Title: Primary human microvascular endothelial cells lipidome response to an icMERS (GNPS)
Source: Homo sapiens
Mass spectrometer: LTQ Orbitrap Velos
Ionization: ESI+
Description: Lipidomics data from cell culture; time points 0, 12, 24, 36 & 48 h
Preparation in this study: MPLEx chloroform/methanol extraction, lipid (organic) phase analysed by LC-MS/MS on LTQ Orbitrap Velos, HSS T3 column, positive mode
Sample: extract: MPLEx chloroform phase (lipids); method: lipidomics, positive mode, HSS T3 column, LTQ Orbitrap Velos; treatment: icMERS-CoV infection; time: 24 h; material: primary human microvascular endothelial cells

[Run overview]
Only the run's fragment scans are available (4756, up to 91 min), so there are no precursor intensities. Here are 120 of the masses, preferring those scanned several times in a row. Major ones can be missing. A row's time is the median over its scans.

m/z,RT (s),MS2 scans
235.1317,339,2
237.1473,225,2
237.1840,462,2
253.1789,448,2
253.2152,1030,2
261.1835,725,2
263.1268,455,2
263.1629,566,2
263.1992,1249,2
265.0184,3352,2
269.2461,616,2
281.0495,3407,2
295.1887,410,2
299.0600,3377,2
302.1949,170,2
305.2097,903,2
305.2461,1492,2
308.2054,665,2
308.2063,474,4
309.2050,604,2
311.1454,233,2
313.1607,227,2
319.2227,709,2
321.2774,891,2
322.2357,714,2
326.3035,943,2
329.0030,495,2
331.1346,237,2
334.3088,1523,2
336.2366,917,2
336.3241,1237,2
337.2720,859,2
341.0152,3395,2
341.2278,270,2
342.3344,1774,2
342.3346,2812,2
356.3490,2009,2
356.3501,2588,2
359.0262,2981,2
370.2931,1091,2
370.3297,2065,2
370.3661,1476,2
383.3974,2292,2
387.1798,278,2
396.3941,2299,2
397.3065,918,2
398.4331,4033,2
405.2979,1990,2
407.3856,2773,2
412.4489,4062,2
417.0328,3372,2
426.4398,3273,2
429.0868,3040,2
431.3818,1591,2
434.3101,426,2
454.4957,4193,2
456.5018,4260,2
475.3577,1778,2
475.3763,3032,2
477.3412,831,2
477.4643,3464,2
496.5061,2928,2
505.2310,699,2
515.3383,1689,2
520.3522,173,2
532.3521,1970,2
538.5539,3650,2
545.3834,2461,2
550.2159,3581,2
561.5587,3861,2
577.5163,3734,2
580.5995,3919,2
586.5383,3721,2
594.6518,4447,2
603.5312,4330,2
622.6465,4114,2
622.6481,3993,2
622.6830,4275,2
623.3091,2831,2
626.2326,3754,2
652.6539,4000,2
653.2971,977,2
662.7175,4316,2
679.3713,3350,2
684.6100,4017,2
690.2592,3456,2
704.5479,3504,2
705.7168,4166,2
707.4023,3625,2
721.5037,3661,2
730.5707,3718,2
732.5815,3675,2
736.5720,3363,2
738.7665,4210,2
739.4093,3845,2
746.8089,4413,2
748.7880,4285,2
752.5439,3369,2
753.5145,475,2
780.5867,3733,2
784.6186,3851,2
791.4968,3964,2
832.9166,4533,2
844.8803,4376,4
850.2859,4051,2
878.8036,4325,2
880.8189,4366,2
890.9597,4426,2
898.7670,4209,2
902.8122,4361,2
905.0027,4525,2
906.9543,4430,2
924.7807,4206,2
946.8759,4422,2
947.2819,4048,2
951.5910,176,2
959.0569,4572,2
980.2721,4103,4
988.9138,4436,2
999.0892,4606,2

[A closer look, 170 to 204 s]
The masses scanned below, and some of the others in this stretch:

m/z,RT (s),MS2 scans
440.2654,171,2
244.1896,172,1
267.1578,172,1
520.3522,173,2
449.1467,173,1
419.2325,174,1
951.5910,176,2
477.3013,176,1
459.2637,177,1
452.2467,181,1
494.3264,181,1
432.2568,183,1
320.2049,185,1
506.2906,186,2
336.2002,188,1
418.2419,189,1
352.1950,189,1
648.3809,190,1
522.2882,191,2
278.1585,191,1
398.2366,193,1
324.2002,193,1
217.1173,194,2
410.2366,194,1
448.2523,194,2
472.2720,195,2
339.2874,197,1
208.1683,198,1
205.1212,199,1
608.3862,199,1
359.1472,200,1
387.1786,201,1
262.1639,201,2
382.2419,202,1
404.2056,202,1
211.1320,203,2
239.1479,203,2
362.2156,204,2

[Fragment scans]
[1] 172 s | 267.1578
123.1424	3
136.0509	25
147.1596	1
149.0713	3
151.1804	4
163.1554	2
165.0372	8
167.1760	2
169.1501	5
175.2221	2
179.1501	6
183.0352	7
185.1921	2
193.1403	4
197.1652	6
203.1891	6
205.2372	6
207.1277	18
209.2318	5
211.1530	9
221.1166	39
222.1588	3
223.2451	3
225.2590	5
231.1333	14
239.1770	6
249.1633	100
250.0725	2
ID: Best ion formula, uncertain: C15H23O4+. Much of the strong signal is not assigned to this ion.

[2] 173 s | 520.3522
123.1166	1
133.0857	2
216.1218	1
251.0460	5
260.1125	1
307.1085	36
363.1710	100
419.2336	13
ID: [M+NH4]+ of C30H47O4P; a weak lead is bis(2,4-ditert-butylphenyl) ethyl phosphate, CCOP(=O)(Oc1ccc(C(C)(C)C)cc1C(C)(C)C)Oc1ccc(C(C)(C)C)cc1C(C)(C)C or something close to it. Estimated probability 0.51.
Peak formulas, by exact mass: 419.2336 = C24H36O4P+; 363.1710 = C20H28O4P+; 307.1085 = C16H20O4P+; 251.0460 = C12H12O4P+
Ranked candidates for C30H47O4P [M+NH4]+: bis(2,4-ditert-butylphenyl) ethyl phosphate, CCOP(=O)(Oc1ccc(C(C)(C)C)cc1C(C)(C)C)Oc1ccc(C(C)(C)C)cc1C(C)(C)C, p=42%; not listed, p=58%

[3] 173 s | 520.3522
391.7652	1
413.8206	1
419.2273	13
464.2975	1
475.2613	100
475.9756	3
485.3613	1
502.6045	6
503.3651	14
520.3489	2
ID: Best ion formula, uncertain: C30H51NO4P+. This scan alone may not settle the call. Much of the strong signal is not assigned to this ion.

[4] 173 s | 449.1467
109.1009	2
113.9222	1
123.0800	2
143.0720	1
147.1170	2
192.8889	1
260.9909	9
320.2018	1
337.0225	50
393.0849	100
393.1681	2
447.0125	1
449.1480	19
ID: Best ion formula, uncertain: C19H31O8P2+. This scan alone may not settle the call. Estimated probability 0.71.
Peak formulas, by exact mass: 449.1480 = C19H31O8P2+ (precursor); 393.0849 = C15H23O8P2+ loss of C4H8; 337.0225 = C11H15O8P2+; 260.9909 = C5H11O8P2+
Ranked candidates for C19H30O8P2 [M+H]+: CC(C)(C)c1ccc(OP2(=O)OCC3(COP(=O)(O)OC3)CO2)c(C(C)(C)C)c1, p=32%; not listed, p=68%

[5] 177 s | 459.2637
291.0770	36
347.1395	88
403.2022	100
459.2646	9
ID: Best ion formula, uncertain: C27H40O4P+. Estimated probability 0.54.
Peak formulas, by exact mass: 459.2646 = C27H40O4P+ (precursor); 403.2022 = C23H32O4P+ loss of C4H8; 347.1395 = C19H24O4P+; 291.0770 = C15H16O4P+

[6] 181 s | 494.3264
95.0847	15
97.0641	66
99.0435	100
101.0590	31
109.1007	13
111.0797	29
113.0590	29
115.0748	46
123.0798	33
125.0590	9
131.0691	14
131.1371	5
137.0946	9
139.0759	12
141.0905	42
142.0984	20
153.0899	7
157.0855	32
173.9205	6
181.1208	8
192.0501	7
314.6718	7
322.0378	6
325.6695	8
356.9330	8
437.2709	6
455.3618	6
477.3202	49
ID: By mass alone: 157.0855 C8H13O3+, 141.0905 C8H13O2+, 125.0590 C7H9O2+, 123.0798 C8H11O+, 115.0748 C6H11O2+, 113.0590 C6H9O2+, 111.0797 C7H11O+, 109.1007 C8H13+, 101.0590 C5H9O2+, 99.0435 C5H7O2+, 97.0641 C6H9O+, 95.0847 C7H11+.

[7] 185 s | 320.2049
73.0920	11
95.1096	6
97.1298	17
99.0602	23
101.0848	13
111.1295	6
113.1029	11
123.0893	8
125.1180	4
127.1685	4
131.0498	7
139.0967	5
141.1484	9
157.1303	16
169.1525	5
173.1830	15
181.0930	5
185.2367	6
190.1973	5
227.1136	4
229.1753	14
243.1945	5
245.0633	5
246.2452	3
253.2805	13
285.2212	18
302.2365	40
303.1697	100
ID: Best ion formula, uncertain: C15H30NO6+. This scan alone may not settle the call. Much of the strong signal is not assigned to this ion.

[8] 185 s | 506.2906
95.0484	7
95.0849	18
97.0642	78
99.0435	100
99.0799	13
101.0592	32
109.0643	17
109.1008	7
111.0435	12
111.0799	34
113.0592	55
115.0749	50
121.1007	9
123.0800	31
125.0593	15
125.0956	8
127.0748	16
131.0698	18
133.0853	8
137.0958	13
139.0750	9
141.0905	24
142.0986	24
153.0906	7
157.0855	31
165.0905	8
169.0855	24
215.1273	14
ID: Ranked ion formulas (unconfirmed): C28H44NO5S+ 0.86. Under C28H44NO5S+: assigned ions: 215.1273 C11H19O4+, 169.0855 C9H13O3+, 165.0905 C10H13O2+, 157.0855 C8H13O3+, 153.0906 C9H13O2+, 141.0905 C8H13O2+, 139.0750 C8H11O2+, 137.0958 C9H13O+, 131.0698 C6H11O3+, 127.0748 C7H11O2+, 125.0956 C8H13O+, 125.0593 C7H9O2+, 123.0800 C8H11O+, 121.1007 C9H13+, 115.0749 C6H11O2+, 113.0592 C6H9O2+, 111.0799 C7H11O+, 111.0435 C6H7O2+, 109.1008 C8H13+, 109.0643 C7H9O+, 101.0592 C5H9O2+, 99.0799 C6H11O+, 99.0435 C5H7O2+, 97.0642 C6H9O+, 95.0849 C7H11+, 95.0484 C6H7O+.

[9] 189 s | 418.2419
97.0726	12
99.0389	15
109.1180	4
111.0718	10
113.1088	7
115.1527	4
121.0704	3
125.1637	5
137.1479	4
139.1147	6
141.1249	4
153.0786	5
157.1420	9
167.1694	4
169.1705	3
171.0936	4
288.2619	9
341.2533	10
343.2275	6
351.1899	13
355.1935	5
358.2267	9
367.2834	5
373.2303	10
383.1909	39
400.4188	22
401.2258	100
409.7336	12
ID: Composition C20H36NO8+; not identified further. This scan alone may not settle the call. Much of the strong signal is not assigned to this ion.

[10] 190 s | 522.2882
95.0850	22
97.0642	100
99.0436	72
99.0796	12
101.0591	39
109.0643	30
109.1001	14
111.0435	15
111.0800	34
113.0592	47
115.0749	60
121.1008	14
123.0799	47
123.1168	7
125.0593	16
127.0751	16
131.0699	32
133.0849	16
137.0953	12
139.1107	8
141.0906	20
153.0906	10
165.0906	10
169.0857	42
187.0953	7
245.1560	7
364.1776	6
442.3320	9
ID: Likely formula C24H40O11 ([M+NH4]+, ion C24H44NO11+). Estimated probability 0.75.
Peak formulas, by exact mass: 187.0953 = C9H15O4+; 169.0857 = C9H13O3+; 165.0906 = C10H13O2+; 153.0906 = C9H13O2+; 141.0906 = C8H13O2+; 139.1107 = C9H15O+; 137.0953 = C9H13O+; 133.0849 = C6H13O3+; 131.0699 = C6H11O3+; 127.0751 = C7H11O2+; 125.0593 = C7H9O2+; 123.1168 = C9H15+; 123.0799 = C8H11O+; 121.1008 = C9H13+; 115.0749 = C6H11O2+; 113.0592 = C6H9O2+; 111.0800 = C7H11O+; 111.0435 = C6H7O2+; 109.1001 = C8H13+; 109.0643 = C7H9O+; 101.0591 = C5H9O2+; 99.0796 = C6H11O+; 99.0436 = C5H7O2+; 97.0642 = C6H9O+; 95.0850 = C7H11+

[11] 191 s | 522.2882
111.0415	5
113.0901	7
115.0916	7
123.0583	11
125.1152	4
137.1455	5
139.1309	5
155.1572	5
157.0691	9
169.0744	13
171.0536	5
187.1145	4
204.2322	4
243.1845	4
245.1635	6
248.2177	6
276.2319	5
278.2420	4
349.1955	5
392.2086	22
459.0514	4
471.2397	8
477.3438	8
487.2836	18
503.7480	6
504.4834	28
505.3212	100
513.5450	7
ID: Best ion formula, uncertain: C24H44NO11+. This scan alone may not settle the call. Much of the strong signal is not assigned to this ion.

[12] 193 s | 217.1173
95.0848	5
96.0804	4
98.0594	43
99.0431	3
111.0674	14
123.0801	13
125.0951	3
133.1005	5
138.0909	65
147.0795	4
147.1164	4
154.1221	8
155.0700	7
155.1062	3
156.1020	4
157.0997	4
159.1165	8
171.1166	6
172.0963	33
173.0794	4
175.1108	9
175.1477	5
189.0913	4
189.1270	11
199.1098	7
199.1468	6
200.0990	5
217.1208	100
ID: Ranked ion formulas (unconfirmed): C9H17N2O4+ 0.90. Top candidate: [M+H]+ of C9H16N2O4. Under C9H17N2O4+: fragment formulas: 173.0794 C8H13O4+, 172.0963 C8H14NO3+, 156.1020 C8H14NO2+, 155.0700 C8H11O3+, 138.0909 C8H12NO+, 125.0951 C8H13O+, 123.0801 C8H11O+, 99.0431 C5H7O2+, 98.0594 C5H8NO+, 96.0804 C6H10N+, 95.0848 C7H11+. Mass differences fit CH3NO to 172.0963.

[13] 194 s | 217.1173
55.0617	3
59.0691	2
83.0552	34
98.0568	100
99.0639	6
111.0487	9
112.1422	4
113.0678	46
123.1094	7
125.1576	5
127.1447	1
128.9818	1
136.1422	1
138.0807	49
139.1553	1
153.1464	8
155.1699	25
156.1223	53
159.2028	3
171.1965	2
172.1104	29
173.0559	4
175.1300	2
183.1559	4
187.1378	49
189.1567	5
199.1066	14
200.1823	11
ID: Best ion formula, uncertain: C9H17N2O4+. Much of the strong signal is not assigned to this ion.

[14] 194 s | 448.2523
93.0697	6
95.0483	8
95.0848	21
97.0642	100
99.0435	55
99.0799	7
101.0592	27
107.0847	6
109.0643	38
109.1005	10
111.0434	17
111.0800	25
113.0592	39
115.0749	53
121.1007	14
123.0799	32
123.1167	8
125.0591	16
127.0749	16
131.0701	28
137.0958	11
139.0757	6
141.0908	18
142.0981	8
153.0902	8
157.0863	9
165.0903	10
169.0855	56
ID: Best ion formula, uncertain: C21H38NO9+. Estimated probability 0.59.
Peak formulas, by exact mass: 169.0855 = C9H13O3+; 165.0903 = C10H13O2+; 157.0863 = C8H13O3+; 153.0902 = C9H13O2+; 141.0908 = C8H13O2+; 139.0757 = C8H11O2+; 137.0958 = C9H13O+; 131.0701 = C6H11O3+; 127.0749 = C7H11O2+; 125.0591 = C7H9O2+; 123.1167 = C9H15+; 123.0799 = C8H11O+; 121.1007 = C9H13+; 115.0749 = C6H11O2+; 113.0592 = C6H9O2+; 111.0800 = C7H11O+; 111.0434 = C6H7O2+; 109.1005 = C8H13+; 109.0643 = C7H9O+; 107.0847 = C8H11+; 101.0592 = C5H9O2+; 99.0799 = C6H11O+; 99.0435 = C5H7O2+; 97.0642 = C6H9O+; 95.0848 = C7H11+; 95.0483 = C6H7O+; 93.0697 = C7H9+

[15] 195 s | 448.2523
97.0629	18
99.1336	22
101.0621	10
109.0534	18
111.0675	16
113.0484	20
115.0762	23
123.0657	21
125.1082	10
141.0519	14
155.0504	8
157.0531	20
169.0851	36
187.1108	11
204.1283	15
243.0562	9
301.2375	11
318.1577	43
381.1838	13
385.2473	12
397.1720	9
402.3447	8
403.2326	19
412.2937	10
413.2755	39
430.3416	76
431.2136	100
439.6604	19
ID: Mass differences fit CH3NO to 403.2326. By mass alone: 123.0657 C5H7N4+.

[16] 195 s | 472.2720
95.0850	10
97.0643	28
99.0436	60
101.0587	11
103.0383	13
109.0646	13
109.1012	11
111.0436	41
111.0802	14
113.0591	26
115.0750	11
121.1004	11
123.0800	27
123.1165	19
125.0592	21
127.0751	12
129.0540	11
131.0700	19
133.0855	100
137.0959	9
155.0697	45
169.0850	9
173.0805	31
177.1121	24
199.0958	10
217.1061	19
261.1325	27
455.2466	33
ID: Likely formula C20H38O11 ([M+NH4]+, ion C20H42NO11+). Estimated probability 0.78.
Peak formulas, by exact mass: 455.2466 = C20H39O11+ loss of NH3; 217.1061 = C10H17O5+; 199.0958 = C10H15O4+; 177.1121 = C8H17O4+; 173.0805 = C8H13O4+; 169.0850 = C9H13O3+; 155.0697 = C8H11O3+; 137.0959 = C9H13O+; 133.0855 = C6H13O3+; 131.0700 = C6H11O3+; 129.0540 = C6H9O3+; 127.0751 = C7H11O2+; 125.0592 = C7H9O2+; 123.1165 = C9H15+; 123.0800 = C8H11O+; 121.1004 = C9H13+; 115.0750 = C6H11O2+; 113.0591 = C6H9O2+; 111.0802 = C7H11O+; 111.0436 = C6H7O2+; 109.1012 = C8H13+; 109.0646 = C7H9O+; 103.0383 = C4H7O3+; 101.0587 = C5H9O2+; 99.0436 = C5H7O2+; 97.0643 = C6H9O+; 95.0850 = C7H11+

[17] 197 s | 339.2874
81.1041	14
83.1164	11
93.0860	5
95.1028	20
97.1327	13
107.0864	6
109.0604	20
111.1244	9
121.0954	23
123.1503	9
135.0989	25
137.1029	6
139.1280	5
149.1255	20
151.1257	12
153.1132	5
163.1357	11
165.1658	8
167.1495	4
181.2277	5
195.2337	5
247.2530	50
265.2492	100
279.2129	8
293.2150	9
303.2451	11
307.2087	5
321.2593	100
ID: Composition C21H39O3+; not identified further. This scan alone may not settle the call.

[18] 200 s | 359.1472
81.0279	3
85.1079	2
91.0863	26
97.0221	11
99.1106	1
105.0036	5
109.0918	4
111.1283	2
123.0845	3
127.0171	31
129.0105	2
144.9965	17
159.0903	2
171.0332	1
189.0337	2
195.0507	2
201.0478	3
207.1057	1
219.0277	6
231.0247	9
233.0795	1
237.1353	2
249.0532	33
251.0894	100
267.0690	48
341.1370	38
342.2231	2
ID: Best ion formula, uncertain: C20H23O6+.

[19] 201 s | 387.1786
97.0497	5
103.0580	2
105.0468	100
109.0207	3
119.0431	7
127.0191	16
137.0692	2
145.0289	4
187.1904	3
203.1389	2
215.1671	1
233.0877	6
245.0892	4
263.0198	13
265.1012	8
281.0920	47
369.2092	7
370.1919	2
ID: Best ion formula, uncertain: C22H27O6+. This scan alone may not settle the call. Much of the strong signal is not assigned to this ion.

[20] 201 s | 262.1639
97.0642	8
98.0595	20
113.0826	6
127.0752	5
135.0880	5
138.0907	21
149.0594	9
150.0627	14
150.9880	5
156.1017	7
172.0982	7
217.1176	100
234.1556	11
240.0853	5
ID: By mass alone: 156.1017 C8H14NO2+, 127.0752 C7H11O2+, 98.0595 C5H8NO+, 97.0642 C6H9O+.

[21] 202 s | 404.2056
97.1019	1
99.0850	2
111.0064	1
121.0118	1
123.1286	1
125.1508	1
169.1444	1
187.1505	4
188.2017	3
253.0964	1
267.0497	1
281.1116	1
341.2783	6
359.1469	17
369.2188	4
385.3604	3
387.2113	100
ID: Best ion formula, uncertain: C22H30NO6+. This scan alone may not settle the call. Much of the strong signal is not assigned to this ion.

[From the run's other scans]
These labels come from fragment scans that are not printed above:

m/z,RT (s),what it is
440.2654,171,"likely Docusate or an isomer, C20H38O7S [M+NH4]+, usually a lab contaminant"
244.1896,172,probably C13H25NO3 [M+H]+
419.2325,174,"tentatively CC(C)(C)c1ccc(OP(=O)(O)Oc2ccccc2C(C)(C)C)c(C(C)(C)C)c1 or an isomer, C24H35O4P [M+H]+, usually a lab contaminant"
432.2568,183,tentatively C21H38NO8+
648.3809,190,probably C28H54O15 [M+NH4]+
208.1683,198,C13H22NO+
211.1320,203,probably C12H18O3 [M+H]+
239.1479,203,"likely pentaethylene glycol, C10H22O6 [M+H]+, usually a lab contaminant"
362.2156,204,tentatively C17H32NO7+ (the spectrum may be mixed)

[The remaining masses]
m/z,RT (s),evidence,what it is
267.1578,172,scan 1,tentatively C15H23O4+ (the spectrum may be mixed)
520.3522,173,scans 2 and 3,"tentatively bis(2,4-ditert-butylphenyl) ethyl phosphate or an isomer, C30H47O4P [M+NH4]+, usually a lab contaminant"
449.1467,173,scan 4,tentatively C19H31O8P2+
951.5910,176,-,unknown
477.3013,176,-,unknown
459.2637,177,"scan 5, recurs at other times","tentatively C27H40O4P+ (perhaps background, or a peak's tail)"
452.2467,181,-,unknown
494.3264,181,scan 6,unknown
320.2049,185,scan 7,tentatively C15H30NO6+ (the spectrum may be mixed)
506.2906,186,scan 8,unknown
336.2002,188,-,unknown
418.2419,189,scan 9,probably C20H36NO8+ (the spectrum may be mixed)
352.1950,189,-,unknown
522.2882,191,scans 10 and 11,probably C24H40O11 [M+NH4]+
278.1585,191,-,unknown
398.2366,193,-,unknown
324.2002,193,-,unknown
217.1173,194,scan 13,tentatively C9H17N2O4+ (the spectrum may be mixed)
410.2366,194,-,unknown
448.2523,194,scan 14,tentatively C21H38NO9+
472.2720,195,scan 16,probably C20H38O11 [M+NH4]+
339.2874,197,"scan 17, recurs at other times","probably C21H39O3+ (perhaps background, or a peak's tail)"
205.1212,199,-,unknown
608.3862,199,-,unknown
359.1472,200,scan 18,tentatively C20H23O6+
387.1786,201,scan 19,tentatively C22H27O6+ (the spectrum may be mixed)
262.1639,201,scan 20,unknown
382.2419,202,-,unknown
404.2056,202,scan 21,tentatively C22H30NO6+ (the spectrum may be mixed)